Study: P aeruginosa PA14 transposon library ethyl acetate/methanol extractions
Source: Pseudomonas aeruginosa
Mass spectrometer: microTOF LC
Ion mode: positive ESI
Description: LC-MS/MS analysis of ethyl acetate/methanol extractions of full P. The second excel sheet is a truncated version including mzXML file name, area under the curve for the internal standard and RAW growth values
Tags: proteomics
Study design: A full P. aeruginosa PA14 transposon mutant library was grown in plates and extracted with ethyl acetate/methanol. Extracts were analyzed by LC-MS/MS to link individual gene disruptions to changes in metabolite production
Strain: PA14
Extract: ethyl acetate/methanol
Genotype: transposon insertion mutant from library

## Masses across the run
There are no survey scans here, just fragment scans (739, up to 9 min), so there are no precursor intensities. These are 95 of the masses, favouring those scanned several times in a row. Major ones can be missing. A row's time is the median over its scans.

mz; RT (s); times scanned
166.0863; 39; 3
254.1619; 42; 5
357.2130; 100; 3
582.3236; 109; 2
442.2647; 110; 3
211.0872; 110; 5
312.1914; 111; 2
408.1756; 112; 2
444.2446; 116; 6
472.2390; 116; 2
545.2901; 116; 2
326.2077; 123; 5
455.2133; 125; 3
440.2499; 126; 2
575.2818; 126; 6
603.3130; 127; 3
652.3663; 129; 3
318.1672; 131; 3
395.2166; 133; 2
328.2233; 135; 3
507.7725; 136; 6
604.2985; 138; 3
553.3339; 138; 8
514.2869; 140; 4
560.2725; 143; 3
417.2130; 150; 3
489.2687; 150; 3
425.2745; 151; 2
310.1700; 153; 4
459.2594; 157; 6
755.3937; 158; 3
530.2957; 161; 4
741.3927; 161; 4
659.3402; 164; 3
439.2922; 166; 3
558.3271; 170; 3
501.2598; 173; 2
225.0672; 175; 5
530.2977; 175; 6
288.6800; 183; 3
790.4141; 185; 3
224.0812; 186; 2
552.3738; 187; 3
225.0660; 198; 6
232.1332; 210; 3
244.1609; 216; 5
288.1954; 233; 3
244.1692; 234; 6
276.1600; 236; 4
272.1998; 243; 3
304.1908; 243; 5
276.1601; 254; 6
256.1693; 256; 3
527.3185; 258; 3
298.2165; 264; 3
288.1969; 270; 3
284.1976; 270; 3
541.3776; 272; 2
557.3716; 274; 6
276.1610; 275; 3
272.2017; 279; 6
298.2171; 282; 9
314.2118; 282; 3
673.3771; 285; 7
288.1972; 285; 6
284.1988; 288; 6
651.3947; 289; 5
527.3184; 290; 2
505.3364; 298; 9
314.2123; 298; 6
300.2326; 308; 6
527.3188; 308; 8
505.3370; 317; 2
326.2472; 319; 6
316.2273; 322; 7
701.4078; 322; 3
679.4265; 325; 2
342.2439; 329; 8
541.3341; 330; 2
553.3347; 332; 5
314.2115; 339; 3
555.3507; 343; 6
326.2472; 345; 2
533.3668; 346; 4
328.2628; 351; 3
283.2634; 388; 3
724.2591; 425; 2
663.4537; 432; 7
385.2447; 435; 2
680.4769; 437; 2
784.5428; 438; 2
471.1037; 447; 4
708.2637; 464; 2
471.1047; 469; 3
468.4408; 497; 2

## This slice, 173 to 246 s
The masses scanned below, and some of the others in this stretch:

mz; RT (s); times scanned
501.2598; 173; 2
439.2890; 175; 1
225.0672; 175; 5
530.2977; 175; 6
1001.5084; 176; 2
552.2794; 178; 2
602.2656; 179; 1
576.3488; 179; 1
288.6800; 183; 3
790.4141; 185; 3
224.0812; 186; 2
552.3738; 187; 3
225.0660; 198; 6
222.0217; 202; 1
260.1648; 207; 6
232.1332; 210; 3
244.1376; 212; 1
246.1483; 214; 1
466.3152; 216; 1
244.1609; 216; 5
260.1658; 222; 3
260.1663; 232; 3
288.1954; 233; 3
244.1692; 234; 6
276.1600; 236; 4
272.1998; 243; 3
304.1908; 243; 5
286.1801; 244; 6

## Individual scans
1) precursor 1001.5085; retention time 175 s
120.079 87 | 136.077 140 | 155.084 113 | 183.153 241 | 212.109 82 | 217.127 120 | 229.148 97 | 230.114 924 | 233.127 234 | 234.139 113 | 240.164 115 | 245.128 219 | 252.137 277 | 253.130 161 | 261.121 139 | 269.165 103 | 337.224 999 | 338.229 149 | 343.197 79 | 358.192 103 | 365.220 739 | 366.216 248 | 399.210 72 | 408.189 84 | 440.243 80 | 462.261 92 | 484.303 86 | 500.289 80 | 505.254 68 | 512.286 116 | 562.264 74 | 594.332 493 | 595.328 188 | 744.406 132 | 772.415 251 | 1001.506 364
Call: [M+H]+ of C50H68N10O12; a weak lead is CCC(C)C(NC(=O)C1CCCN1C(=O)CNC(=O)C1CCCN1C(=O)C(Cc1ccccc1)NC(=O)C1CCCN1C(=O)C(N)Cc1ccc(O)cc1)C(=O)N1CCCC1C(=O)NC(CC(N)=O)C(=O)O or something close to it.
Structure candidates for C50H68N10O12 [M+H]+, most likely first:
  CCC(C)C(NC(=O)C1CCCN1C(=O)CNC(=O)C1CCCN1C(=O)C(Cc1ccccc1)NC(=O)C1CCCN1C(=O)C(N)Cc1ccc(O)cc1)C(=O)N1CCCC1C(=O)NC(CC(N)=O)C(=O)O, p=0.30
  other, p=0.70

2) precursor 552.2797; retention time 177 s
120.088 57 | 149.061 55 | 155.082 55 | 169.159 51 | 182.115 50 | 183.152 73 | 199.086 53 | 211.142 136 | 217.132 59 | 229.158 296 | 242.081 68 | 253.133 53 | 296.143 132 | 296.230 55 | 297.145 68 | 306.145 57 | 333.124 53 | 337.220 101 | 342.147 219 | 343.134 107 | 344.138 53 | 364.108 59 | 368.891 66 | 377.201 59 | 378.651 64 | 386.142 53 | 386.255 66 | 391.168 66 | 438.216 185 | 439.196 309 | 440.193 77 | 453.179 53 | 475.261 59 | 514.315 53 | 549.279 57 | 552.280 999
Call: C27H39N5NaO6+; most likely C27H39N5O6 as [M+Na]+. No structure assigned. This ion alone may not settle the call.

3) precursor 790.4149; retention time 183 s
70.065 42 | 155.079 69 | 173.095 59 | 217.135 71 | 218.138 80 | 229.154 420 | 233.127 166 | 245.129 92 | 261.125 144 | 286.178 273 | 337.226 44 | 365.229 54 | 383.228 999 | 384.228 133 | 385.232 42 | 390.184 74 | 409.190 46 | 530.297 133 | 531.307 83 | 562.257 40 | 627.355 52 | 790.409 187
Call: [M+H]+ of C41H55N7O9; a weak lead is CCC(C)C(NC(=O)C1CCCN1C(=O)CNC(=O)C1CCCN1C(=O)C(Cc1ccccc1)NC(=O)C1CCCN1C(=O)C(N)Cc1ccc(O)cc1)C(=O)O or something close to it. A better scan would help confirm this.

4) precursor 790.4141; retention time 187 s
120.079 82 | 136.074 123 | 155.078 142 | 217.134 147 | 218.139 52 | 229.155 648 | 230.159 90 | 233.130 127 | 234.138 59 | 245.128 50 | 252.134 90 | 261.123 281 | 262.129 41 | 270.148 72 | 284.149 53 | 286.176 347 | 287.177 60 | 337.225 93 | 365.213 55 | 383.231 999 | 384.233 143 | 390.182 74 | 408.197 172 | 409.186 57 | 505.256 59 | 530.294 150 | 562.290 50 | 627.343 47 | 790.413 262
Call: [M+H]+ of C41H55N7O9; a weak lead is CCC(C)C(NC(=O)C1CCCN1C(=O)CNC(=O)C1CCCN1C(=O)C(Cc1ccccc1)NC(=O)C1CCCN1C(=O)C(N)Cc1ccc(O)cc1)C(=O)O or something close to it.

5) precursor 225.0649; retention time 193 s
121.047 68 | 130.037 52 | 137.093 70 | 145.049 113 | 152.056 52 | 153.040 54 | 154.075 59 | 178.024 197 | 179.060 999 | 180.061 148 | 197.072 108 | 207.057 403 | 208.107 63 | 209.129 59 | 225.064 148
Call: [M+H]+ of C13H8N2O2; best candidate, uncertain: phenazine-1-carboxylic acid, O=C(O)c1cccc2nc3ccccc3nc12. A better scan would help confirm this.
Structure candidates for C13H8N2O2 [M+H]+, most likely first:
  phenazine-1-carboxylic acid, O=C(O)c1cccc2nc3ccccc3nc12, p=0.69
  other, p=0.31

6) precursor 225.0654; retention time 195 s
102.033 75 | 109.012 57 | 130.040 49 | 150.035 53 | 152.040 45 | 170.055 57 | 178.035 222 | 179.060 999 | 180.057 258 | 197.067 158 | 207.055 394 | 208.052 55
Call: [M+H]+ of C13H8N2O2, probably phenazine-1-carboxylic acid, O=C(O)c1cccc2nc3ccccc3nc12.
Structure candidates for C13H8N2O2 [M+H]+, most likely first:
  phenazine-1-carboxylic acid, O=C(O)c1cccc2nc3ccccc3nc12, p=0.89
  other, p=0.11

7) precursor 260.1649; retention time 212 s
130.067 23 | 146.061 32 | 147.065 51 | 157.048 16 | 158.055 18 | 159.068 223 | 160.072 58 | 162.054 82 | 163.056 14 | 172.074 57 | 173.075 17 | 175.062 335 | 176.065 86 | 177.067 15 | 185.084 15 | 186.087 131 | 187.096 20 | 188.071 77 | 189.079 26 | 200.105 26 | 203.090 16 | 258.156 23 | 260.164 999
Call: Reads as calcium adduct ion (CaC15H26N+).

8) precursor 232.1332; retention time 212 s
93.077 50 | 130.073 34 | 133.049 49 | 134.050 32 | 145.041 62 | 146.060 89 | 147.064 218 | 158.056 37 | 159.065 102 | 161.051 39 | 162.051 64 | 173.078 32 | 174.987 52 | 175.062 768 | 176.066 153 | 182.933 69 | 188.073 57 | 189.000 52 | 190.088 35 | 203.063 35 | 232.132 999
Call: C14H18NO2+; most likely C14H17NO2 as [M+H]+. No structure assigned. A better scan would help confirm this.

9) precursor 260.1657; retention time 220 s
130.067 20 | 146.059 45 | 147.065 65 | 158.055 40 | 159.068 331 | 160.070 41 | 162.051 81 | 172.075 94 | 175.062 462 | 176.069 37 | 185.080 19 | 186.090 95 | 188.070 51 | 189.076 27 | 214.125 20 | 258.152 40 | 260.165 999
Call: Reads as calcium adduct ion (CaC15H26N+).

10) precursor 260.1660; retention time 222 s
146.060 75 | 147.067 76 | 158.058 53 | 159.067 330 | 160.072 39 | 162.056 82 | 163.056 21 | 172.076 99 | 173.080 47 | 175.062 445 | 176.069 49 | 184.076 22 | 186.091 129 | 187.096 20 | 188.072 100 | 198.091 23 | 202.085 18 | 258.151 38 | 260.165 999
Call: Reads as calcium adduct ion (CaC15H26N+).

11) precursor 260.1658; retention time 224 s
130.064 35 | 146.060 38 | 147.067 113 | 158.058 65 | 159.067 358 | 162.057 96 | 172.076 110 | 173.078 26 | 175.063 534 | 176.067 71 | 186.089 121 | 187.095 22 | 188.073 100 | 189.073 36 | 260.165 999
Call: Reads as calcium adduct ion (CaC15H26N+).

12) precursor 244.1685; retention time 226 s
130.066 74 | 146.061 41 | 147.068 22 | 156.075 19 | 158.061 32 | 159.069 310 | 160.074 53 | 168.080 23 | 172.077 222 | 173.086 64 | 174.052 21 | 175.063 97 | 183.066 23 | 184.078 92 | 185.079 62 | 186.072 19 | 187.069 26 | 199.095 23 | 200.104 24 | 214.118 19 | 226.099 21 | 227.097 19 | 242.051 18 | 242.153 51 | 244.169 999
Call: [M+H]+ of C16H21NO, probably HHQ, CCCCCCCc1cc(=O)c2ccccc2[nH]1. Likely class: Quinolines and derivatives.
Structure candidates for C16H21NO [M+H]+, most likely first:
  HHQ, CCCCCCCc1cc(=O)c2ccccc2[nH]1, p=0.83
  other, p=0.17

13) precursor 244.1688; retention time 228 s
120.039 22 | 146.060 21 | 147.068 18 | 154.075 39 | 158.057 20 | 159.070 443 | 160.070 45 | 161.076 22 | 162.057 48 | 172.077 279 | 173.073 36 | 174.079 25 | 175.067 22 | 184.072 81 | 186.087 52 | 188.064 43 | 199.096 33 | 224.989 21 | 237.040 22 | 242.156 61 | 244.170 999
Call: Composition C16H22NO+; not identified further.

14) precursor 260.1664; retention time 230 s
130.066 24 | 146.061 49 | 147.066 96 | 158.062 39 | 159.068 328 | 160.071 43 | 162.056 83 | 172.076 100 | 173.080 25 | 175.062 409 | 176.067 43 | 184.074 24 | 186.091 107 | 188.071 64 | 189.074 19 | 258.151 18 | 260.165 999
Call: Reads as calcium adduct ion (CaC15H26N+).

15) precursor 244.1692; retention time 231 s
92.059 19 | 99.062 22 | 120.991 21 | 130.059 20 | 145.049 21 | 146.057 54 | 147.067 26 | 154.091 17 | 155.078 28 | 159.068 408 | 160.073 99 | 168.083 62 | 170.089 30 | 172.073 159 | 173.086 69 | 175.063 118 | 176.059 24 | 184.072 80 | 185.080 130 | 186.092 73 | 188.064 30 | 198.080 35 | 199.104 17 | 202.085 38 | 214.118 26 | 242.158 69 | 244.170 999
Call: HHQ, CCCCCCCc1cc(=O)c2ccccc2[nH]1; C16H21NO, [M+H]+. No standard was run.

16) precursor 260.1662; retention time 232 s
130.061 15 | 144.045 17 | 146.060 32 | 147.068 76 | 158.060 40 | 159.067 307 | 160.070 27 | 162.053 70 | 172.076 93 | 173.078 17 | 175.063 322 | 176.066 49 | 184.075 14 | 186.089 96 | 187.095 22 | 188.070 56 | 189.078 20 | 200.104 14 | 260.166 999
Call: Reads as calcium adduct ion (CaC15H26N+).

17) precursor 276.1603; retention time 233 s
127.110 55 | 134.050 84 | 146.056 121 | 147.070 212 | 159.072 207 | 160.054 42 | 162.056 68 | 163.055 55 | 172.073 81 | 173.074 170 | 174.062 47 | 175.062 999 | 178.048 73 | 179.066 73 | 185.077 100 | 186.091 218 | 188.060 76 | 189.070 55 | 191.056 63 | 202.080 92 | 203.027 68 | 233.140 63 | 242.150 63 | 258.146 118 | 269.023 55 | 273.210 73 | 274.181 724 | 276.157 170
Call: Tentative composition C16H22NO3+.

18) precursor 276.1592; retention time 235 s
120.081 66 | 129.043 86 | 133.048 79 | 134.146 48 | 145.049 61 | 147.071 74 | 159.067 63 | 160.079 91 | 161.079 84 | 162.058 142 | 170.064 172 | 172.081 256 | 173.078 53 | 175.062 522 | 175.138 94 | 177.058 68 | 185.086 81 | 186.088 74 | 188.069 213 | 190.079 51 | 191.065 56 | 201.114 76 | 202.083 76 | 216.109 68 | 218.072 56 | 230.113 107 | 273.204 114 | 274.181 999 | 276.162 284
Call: Tentative composition C16H22NO3+. A better scan would help confirm this. Some main peaks are unassigned, so the spectrum may be mixed.

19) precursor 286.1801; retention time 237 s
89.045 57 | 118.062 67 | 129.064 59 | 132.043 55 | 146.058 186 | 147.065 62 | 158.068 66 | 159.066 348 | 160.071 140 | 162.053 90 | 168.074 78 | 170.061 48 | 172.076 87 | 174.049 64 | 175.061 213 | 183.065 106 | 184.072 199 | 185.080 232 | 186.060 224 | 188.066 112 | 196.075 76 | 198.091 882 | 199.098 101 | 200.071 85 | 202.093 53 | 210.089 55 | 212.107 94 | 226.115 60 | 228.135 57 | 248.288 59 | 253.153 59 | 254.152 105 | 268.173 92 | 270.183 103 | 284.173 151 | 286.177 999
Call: Tentative composition C18H24NO2+.
Structure candidates for C18H23NO2 [M+H]+, most likely first:
  1-hydroxy-2-(non-1-en-1-yl)quinolin-4-one, CCCCCCCC=Cc1cc(=O)c2ccccc2n1O, p=0.26
  CCCCCC=CCc1c(C)c(O)c2ccccc2[n+]1[O-], p=0.17
  other, p=0.57

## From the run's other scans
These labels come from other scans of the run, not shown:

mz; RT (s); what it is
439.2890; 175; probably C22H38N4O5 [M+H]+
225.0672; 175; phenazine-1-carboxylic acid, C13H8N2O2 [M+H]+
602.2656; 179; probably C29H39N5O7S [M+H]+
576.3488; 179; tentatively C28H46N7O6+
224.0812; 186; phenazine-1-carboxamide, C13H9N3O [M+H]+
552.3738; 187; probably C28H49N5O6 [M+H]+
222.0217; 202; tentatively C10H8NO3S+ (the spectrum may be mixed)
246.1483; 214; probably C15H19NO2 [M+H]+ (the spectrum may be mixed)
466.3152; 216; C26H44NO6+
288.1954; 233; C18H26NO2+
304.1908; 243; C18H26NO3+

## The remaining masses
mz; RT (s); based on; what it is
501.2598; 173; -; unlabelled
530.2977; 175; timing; probably [M+H]+ of the molecule that gives 552.2794 (C27H39N5O6)
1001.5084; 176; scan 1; tentatively CCC(C)C(NC(=O)C1CCCN1C(=O)CNC(=O)C1CCCN1C(=O)C(Cc1ccccc1)NC(=O)C1CCCN1C(=O)C(N)Cc1ccc(O)cc1)C(=O)N1CCCC1C(=O)NC(CC(N)=O)C(=O)O or an isomer, C50H68N10O12 [M+H]+
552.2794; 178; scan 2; probably C27H39N5O6 [M+Na]+
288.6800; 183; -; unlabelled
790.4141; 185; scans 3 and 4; tentatively CCC(C)C(NC(=O)C1CCCN1C(=O)CNC(=O)C1CCCN1C(=O)C(Cc1ccccc1)NC(=O)C1CCCN1C(=O)C(N)Cc1ccc(O)cc1)C(=O)O or an isomer, C41H55N7O9 [M+H]+
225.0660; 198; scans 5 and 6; likely phenazine-1-carboxylic acid, C13H8N2O2 [M+H]+
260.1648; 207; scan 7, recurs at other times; probably a calcium adduct ion (perhaps background, or a peak's tail)
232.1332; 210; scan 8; probably C14H17NO2 [M+H]+
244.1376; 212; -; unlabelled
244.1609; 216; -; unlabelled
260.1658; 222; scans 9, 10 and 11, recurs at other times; probably a calcium adduct ion (perhaps background, or a peak's tail)
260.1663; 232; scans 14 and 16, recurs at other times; probably a calcium adduct ion (perhaps background, or a peak's tail)
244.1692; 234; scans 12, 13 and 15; likely HHQ, C16H21NO [M+H]+
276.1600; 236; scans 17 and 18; tentatively C16H22NO3+
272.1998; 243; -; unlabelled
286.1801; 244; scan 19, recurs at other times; tentatively C18H24NO2+ (perhaps background, or a peak's tail)

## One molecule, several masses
- At 178 s, 2 masses probably come from one molecule, C27H39N5O6: 552.2794 [M+Na]+ and 530.2977 [M+H]+.